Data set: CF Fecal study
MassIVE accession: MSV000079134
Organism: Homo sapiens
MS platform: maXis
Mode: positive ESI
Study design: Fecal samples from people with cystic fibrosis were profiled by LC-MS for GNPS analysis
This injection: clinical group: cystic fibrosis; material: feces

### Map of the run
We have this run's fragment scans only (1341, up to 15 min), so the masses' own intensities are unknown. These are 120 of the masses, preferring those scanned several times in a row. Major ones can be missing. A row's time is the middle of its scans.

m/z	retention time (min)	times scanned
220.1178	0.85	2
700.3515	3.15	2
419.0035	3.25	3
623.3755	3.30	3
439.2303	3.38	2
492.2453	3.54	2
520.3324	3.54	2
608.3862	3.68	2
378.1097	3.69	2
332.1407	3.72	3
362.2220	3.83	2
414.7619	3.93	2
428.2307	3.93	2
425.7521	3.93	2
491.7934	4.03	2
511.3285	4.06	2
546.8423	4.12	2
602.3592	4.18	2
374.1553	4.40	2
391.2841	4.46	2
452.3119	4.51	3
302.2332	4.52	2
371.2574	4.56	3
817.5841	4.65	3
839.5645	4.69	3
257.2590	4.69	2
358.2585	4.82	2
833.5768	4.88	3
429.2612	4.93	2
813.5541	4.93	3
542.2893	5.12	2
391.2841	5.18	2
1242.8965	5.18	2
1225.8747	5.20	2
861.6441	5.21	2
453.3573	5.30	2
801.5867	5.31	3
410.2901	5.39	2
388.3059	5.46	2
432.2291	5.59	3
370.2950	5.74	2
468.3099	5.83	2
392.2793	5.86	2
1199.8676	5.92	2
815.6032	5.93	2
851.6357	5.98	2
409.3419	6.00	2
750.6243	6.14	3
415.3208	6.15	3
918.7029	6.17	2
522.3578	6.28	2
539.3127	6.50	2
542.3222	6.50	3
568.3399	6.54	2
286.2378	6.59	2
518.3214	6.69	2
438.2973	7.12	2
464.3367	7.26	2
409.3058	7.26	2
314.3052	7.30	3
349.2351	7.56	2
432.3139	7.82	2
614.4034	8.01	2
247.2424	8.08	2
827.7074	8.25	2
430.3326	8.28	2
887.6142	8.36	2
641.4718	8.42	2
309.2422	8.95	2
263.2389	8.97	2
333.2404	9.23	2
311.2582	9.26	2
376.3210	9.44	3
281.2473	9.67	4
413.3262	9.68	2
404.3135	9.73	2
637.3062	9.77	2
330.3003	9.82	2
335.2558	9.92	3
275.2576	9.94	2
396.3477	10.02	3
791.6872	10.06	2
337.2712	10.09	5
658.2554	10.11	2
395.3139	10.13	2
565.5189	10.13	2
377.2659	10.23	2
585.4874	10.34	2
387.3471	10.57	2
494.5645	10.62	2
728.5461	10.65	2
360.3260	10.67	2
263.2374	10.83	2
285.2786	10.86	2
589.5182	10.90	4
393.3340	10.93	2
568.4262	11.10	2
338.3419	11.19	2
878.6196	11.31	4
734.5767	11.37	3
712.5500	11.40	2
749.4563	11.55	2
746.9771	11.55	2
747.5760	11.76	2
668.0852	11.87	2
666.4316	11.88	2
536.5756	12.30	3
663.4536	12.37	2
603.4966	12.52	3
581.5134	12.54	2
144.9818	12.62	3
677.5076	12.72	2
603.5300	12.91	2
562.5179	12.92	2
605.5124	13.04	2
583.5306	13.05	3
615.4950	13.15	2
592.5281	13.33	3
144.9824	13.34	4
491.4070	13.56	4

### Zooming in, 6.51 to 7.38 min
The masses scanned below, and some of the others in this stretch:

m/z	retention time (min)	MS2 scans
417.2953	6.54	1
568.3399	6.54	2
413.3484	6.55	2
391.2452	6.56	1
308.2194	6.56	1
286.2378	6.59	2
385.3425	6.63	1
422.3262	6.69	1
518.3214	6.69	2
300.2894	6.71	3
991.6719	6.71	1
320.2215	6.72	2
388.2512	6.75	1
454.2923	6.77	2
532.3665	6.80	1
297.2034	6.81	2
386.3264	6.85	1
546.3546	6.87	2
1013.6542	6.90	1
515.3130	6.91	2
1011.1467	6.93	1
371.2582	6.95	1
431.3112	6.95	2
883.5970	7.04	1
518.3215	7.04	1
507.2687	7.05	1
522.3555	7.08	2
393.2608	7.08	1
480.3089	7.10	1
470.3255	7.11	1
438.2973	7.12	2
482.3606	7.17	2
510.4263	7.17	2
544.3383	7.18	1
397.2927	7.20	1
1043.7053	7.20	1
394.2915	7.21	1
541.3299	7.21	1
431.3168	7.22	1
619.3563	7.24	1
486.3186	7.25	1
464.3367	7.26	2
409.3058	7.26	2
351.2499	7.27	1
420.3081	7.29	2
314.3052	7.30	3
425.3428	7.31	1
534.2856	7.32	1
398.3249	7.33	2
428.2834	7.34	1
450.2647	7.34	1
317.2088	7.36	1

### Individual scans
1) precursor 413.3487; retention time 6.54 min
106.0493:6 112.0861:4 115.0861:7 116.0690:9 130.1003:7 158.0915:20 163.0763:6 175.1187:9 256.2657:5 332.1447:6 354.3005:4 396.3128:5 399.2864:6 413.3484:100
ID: Likely formula C22H44N4O3 ([M+H]+, ion C22H45N4O3+). (p = 0.98). Class: Carboxylic acids and derivatives.
Chance of each structure for C22H44N4O3 [M+H]+: C16:0 N-Acyl Arginine, CCCCCCCCCCCCCCCC(=O)NC(CCCN=C(N)N)C(=O)O, p=17% | none of these, p=83%

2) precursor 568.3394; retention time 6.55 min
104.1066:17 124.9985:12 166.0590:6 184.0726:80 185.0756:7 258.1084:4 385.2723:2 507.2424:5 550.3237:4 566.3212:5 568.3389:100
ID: Fragment formulas: 184.0726 C5H15NO4P+, 104.1066 C5H14NO+. LPC 22:6, C30H50NO7P, [M+H]+; lysophosphatidylcholine by its class-specific fragments.

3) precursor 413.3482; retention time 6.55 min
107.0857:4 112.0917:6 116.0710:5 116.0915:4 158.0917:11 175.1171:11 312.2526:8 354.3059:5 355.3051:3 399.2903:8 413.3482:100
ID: The ion is C22H45N4O3+.

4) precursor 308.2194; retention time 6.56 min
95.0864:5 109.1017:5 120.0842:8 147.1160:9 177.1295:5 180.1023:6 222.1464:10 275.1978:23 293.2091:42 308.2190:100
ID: Assigned ions: 222.1464 C11H21NNaO2+, 147.1160 C11H15+, 109.1017 C8H13+. Likely formula C16H31NO3 ([M+Na]+, ion C16H31NNaO3+).

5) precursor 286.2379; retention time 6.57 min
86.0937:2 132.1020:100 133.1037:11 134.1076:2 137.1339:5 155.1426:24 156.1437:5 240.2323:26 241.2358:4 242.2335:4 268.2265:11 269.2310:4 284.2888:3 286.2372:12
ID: Comes out with scan 4, and the two masses fit one molecule, C16H31NO3, as [M+Na]+ there and [M+H]+ here. The ion is then C16H32NO3+.

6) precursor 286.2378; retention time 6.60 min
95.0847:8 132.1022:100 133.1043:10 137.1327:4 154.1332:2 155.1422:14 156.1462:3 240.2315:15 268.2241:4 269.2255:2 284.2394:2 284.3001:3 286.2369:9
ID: Appears at about the same time as scan 4, and the two masses fit one molecule, C16H31NO3, as [M+Na]+ there and [M+H]+ here. So this ion is probably C16H32NO3+.

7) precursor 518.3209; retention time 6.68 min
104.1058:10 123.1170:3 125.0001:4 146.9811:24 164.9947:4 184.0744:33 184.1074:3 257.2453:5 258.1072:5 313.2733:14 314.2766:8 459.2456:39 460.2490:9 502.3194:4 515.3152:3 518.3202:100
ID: Mass differences fit C3H9N to 459.2456. Assigned product ions: 459.2456 C21H41NaO7P+, 313.2733 C19H37O3+, 146.9811 C2H5NaO4P+, 123.1170 C9H15+. A weak lead: LPC 16:0, C24H50NO7P, [M+Na]+. (p = 0.70)

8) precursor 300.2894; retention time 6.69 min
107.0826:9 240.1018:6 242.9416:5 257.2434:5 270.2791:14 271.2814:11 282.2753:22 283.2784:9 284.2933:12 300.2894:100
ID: Mass differences fit CH2O to 270.2791. Likely formula C18H37NO2 ([M+H]+, ion C18H38NO2+).

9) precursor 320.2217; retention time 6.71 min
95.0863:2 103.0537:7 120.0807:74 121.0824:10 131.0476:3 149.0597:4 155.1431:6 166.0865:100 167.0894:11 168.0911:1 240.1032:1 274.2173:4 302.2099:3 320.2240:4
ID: C19H29NO3, seen as [M+H]+. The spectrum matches Phe-C10:0, CCCCCCCCCC(=O)NC(Cc1ccccc1)C(=O)O (MSI level 2).

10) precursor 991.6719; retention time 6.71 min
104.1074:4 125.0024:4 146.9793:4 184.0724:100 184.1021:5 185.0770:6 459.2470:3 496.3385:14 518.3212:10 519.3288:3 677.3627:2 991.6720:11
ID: The ion is C48H101N2O14P2+. (p = 0.98) Class: Glycerophospholipids.

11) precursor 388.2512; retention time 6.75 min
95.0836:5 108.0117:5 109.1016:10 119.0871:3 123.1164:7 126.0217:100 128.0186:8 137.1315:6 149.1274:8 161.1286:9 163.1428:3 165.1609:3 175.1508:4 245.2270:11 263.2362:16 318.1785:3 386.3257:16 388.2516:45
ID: Likely formula C20H37NO4S ([M+H]+, ion C20H38NO4S+). (p = 0.94) Class: Fatty Acyls.

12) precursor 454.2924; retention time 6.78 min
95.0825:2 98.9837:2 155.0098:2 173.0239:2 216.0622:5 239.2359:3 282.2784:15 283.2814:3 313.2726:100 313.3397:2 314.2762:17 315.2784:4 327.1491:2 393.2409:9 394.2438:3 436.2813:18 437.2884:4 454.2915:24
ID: Lipid: LPE 16:0 (C21H44NO7P, [M+H]+). The spectrum gives chain length, not branching or attachment site.

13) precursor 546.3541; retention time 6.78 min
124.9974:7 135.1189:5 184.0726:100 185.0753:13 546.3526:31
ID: Likely formula C28H52NO7P ([M+H]+, ion C28H53NO7P+). (p = 0.98) Class: Glycerophospholipids.

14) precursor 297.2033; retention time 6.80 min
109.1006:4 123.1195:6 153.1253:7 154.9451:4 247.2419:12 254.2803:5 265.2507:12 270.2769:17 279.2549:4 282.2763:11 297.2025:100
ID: The ion is C15H30NaO4+. Another ion of the same compound would help confirm this.

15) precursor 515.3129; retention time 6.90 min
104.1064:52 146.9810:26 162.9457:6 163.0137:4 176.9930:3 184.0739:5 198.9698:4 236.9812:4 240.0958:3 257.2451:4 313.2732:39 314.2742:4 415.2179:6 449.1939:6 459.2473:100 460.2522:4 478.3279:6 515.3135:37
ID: Mass differences fit C4H8 to 459.2473. Small ions: 104.1064 C5H14NO+.

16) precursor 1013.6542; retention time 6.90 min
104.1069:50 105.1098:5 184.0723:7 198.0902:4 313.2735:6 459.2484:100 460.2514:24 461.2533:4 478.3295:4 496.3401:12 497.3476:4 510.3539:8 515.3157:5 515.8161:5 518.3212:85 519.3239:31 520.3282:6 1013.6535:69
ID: The ion is C48H100N2NaO14P2+. (p = 0.99) Class: Glycerophospholipids.

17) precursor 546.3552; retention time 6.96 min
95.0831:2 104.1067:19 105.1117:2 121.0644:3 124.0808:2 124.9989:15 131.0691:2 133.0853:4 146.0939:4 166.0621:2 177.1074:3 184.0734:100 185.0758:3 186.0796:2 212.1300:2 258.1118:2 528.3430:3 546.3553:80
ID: Fragments: 184.0734 C5H15NO4P+, 104.1067 C5H14NO+. lysophosphatidylcholine; LPC 20:3; C28H52NO7P; [M+H]+.

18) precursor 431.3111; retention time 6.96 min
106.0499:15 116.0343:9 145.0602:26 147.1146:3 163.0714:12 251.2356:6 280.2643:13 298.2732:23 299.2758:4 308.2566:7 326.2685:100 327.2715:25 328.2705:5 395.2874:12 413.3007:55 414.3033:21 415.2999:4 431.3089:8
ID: Likely formula C22H42N2O6 ([M+H]+, ion C22H43N2O6+). (p = 0.99). Class: Carboxylic acids and derivatives.
Chance of each structure for C22H42N2O6 [M+H]+: N-3-hydroxy-13-methyl-hexadecanoyl glycyl-serine, CC(C)CCCCCCCCCCCC(O)CC(=O)NCC(=O)NC(CO)C(=O)O, p=46% | CCCCCCCCCCCCCCC(O)CC(=O)NCC(=O)NC(CO)C(=O)O (in silico), p=4% | none of these, p=50%

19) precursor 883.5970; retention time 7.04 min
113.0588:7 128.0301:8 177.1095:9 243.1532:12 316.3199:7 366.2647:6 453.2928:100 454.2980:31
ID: Likely formula C22H42N2O6 ([2M+Na]+, ion C44H84N4NaO12+). (p = 0.91) Class: Carboxylic acids and derivatives. Another ion of the same compound would help confirm this.

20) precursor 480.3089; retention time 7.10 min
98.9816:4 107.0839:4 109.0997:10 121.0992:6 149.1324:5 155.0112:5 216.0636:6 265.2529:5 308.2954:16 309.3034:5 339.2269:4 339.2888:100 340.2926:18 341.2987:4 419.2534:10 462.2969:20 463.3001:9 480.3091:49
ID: Lipid: LPE 18:1 (C23H46NO7P, [M+H]+).

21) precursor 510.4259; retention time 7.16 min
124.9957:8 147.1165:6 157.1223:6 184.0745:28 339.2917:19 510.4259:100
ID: Small ions: 157.1223 C9H17O2+, 147.1165 C11H15+.

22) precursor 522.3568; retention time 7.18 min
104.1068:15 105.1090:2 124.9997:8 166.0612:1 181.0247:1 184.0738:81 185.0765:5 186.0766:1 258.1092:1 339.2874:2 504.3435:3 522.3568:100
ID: Assigned ions: 184.0738 C5H15NO4P+, 104.1068 C5H14NO+. lysophosphatidylcholine; LPC 18:1; C26H52NO7P; [M+H]+.

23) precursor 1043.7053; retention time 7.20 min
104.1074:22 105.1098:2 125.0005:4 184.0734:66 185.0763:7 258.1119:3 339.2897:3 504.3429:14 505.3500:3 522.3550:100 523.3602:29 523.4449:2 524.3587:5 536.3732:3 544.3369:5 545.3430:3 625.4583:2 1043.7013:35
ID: Fragment formulas: 504.3429 C26H51NO6P+, 184.0734 C5H15NO4P+, 125.0005 C2H6O4P+, 104.1074 C5H14NO+. The ion is C52H105N2O14P2+.

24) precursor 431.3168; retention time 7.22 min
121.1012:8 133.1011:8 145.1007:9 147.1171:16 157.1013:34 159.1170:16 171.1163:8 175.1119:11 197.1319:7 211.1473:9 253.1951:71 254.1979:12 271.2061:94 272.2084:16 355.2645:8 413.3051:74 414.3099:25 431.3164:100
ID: The ion is C27H43O4+. (p = 1.00) Class: Steroids and steroid derivatives.

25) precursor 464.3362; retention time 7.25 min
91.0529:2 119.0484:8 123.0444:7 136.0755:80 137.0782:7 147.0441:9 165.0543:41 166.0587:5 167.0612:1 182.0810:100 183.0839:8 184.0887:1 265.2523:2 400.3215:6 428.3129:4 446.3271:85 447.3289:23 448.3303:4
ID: Assigned product ions: 446.3271 C27H44NO4+, 182.0810 C9H12NO3+, 165.0543 C9H9O3+, 136.0755 C8H10NO+. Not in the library, but it fragments like 3-hydroxyhexadecanoyl tyrosine (CCCCCCCCCCCCCC(O)CC(=O)NC(Cc1ccc(O)cc1)C(=O)O) offset by +28.0313 = +C2H4. That gives C27H45NO5 ([M+H]+). Probably C2H4 more (chain two carbons longer, or two methyls); the site is not known. The link is tentative.

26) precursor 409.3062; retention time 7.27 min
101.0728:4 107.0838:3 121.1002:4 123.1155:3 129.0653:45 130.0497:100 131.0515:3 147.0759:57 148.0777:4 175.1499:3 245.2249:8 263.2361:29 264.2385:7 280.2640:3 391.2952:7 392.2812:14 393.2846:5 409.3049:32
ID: A weak lead: FA 18:2 amide of glutamine, C23H40N2O4, [M+H]+. (p = 0.51)

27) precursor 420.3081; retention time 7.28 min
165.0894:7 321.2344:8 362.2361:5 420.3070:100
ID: The ion is C23H43NNaO4+. Another ion of the same compound would help confirm this.

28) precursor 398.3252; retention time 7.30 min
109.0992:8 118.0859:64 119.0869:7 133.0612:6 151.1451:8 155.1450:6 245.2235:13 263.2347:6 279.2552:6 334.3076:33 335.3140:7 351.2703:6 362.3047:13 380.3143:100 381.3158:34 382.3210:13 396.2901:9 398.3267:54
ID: Peaks explained: 380.3143 C23H42NO3+, 362.3047 C23H40NO2+, 118.0859 C5H12NO2+. The ion is C23H44NO4+. (p = 1.00) Class: Carboxylic acids and derivatives.

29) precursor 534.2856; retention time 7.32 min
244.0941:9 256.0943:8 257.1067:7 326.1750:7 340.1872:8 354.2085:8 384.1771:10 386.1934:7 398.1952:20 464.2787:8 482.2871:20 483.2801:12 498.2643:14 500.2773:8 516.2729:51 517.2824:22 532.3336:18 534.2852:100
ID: Mass differences fit H2O to 516.2729, 2 H2O to 498.2643.

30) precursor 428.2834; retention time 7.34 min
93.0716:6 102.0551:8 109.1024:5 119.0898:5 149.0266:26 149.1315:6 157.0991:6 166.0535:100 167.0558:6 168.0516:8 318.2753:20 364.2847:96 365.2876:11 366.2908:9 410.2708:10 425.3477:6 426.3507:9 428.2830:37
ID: Assigned product ions: 410.2708 C23H40NO3S+, 364.2847 C22H38NO3+, 166.0535 C5H12NO3S+, 149.1315 C11H17+, 149.0266 C5H9O3S+, 102.0551 C4H8NO2+. Likely formula C23H41NO4S ([M+H]+, ion C23H42NO4S+). (p = 0.96) Class: Carboxylic acids and derivatives.

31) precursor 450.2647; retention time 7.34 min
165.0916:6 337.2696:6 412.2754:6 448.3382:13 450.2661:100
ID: Appears at about the same time as scan 30, and the two masses fit one molecule, C23H41NO4S, as [M+H]+ there and [M+Na]+ here. The ion is then C23H41NNaO4S+.

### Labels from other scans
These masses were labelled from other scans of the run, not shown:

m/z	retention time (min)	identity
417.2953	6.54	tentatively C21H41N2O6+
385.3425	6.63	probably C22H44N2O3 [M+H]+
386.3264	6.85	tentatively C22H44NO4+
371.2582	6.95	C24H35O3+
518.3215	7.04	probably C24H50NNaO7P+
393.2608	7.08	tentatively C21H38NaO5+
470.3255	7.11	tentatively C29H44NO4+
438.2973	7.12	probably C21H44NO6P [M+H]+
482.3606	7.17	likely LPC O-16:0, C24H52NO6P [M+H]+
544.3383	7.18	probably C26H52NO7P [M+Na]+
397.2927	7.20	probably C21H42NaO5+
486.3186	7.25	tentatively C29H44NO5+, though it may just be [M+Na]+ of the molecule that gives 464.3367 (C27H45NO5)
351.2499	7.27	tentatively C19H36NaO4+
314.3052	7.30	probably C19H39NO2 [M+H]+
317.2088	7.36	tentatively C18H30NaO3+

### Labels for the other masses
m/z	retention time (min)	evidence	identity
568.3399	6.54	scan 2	LPC 22:6, C30H50NO7P [M+H]+
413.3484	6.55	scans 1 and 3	probably C22H44N4O3 [M+H]+
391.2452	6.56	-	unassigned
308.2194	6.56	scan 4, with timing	probably [M+Na]+ of the molecule that gives 286.2378 (C16H31NO3)
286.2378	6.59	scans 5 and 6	probably C16H31NO3 [M+H]+
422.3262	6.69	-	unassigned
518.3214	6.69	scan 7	tentatively LPC 16:0, C24H50NO7P [M+Na]+
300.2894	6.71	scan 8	probably C18H37NO2 [M+H]+
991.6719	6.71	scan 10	C48H101N2O14P2+
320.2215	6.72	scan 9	putatively Phe-C10:0, C19H29NO3 [M+H]+
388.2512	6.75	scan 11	probably C20H37NO4S [M+H]+
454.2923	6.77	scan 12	LPE 16:0, C21H44NO7P [M+H]+
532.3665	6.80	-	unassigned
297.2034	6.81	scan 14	probably C15H30NaO4+
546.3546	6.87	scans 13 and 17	LPC 20:3, C28H52NO7P [M+H]+
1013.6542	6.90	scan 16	C48H100N2NaO14P2+
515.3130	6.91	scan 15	unassigned
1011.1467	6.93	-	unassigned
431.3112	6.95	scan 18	probably C22H42N2O6 [M+H]+
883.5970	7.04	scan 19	probably C22H42N2O6 [2M+Na]+
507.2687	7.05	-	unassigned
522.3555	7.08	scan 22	LPC 18:1, C26H52NO7P [M+H]+
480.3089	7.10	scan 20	LPE 18:1, C23H46NO7P [M+H]+
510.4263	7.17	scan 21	unassigned
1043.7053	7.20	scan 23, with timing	probably [2M+H]+ of the molecule that gives 544.3383 (C26H52NO7P)
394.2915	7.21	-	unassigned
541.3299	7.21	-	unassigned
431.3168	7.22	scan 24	C27H43O4+
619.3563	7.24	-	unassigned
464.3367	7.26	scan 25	probably C27H45NO5 [M+H]+
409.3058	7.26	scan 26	tentatively FA 18:2 amide of glutamine, C23H40N2O4 [M+H]+
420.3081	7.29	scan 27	probably C23H43NNaO4+
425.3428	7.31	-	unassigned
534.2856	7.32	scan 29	unassigned
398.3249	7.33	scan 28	C23H44NO4+
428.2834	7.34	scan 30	probably C23H41NO4S [M+H]+
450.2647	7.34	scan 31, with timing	probably [M+Na]+ of the molecule that gives 428.2834 (C23H41NO4S)

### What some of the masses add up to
- At 6.59 min, 2 masses probably come from one molecule, C16H31NO3: 286.2378 [M+H]+ and 308.2194 [M+Na]+.
- At 7.18 min, 2 masses probably come from one molecule, C26H52NO7P: 544.3383 [M+Na]+ and 1043.7053 [2M+H]+.
- At 7.34 min, 2 masses probably come from one molecule, C23H41NO4S: 428.2834 [M+H]+ and 450.2647 [M+Na]+.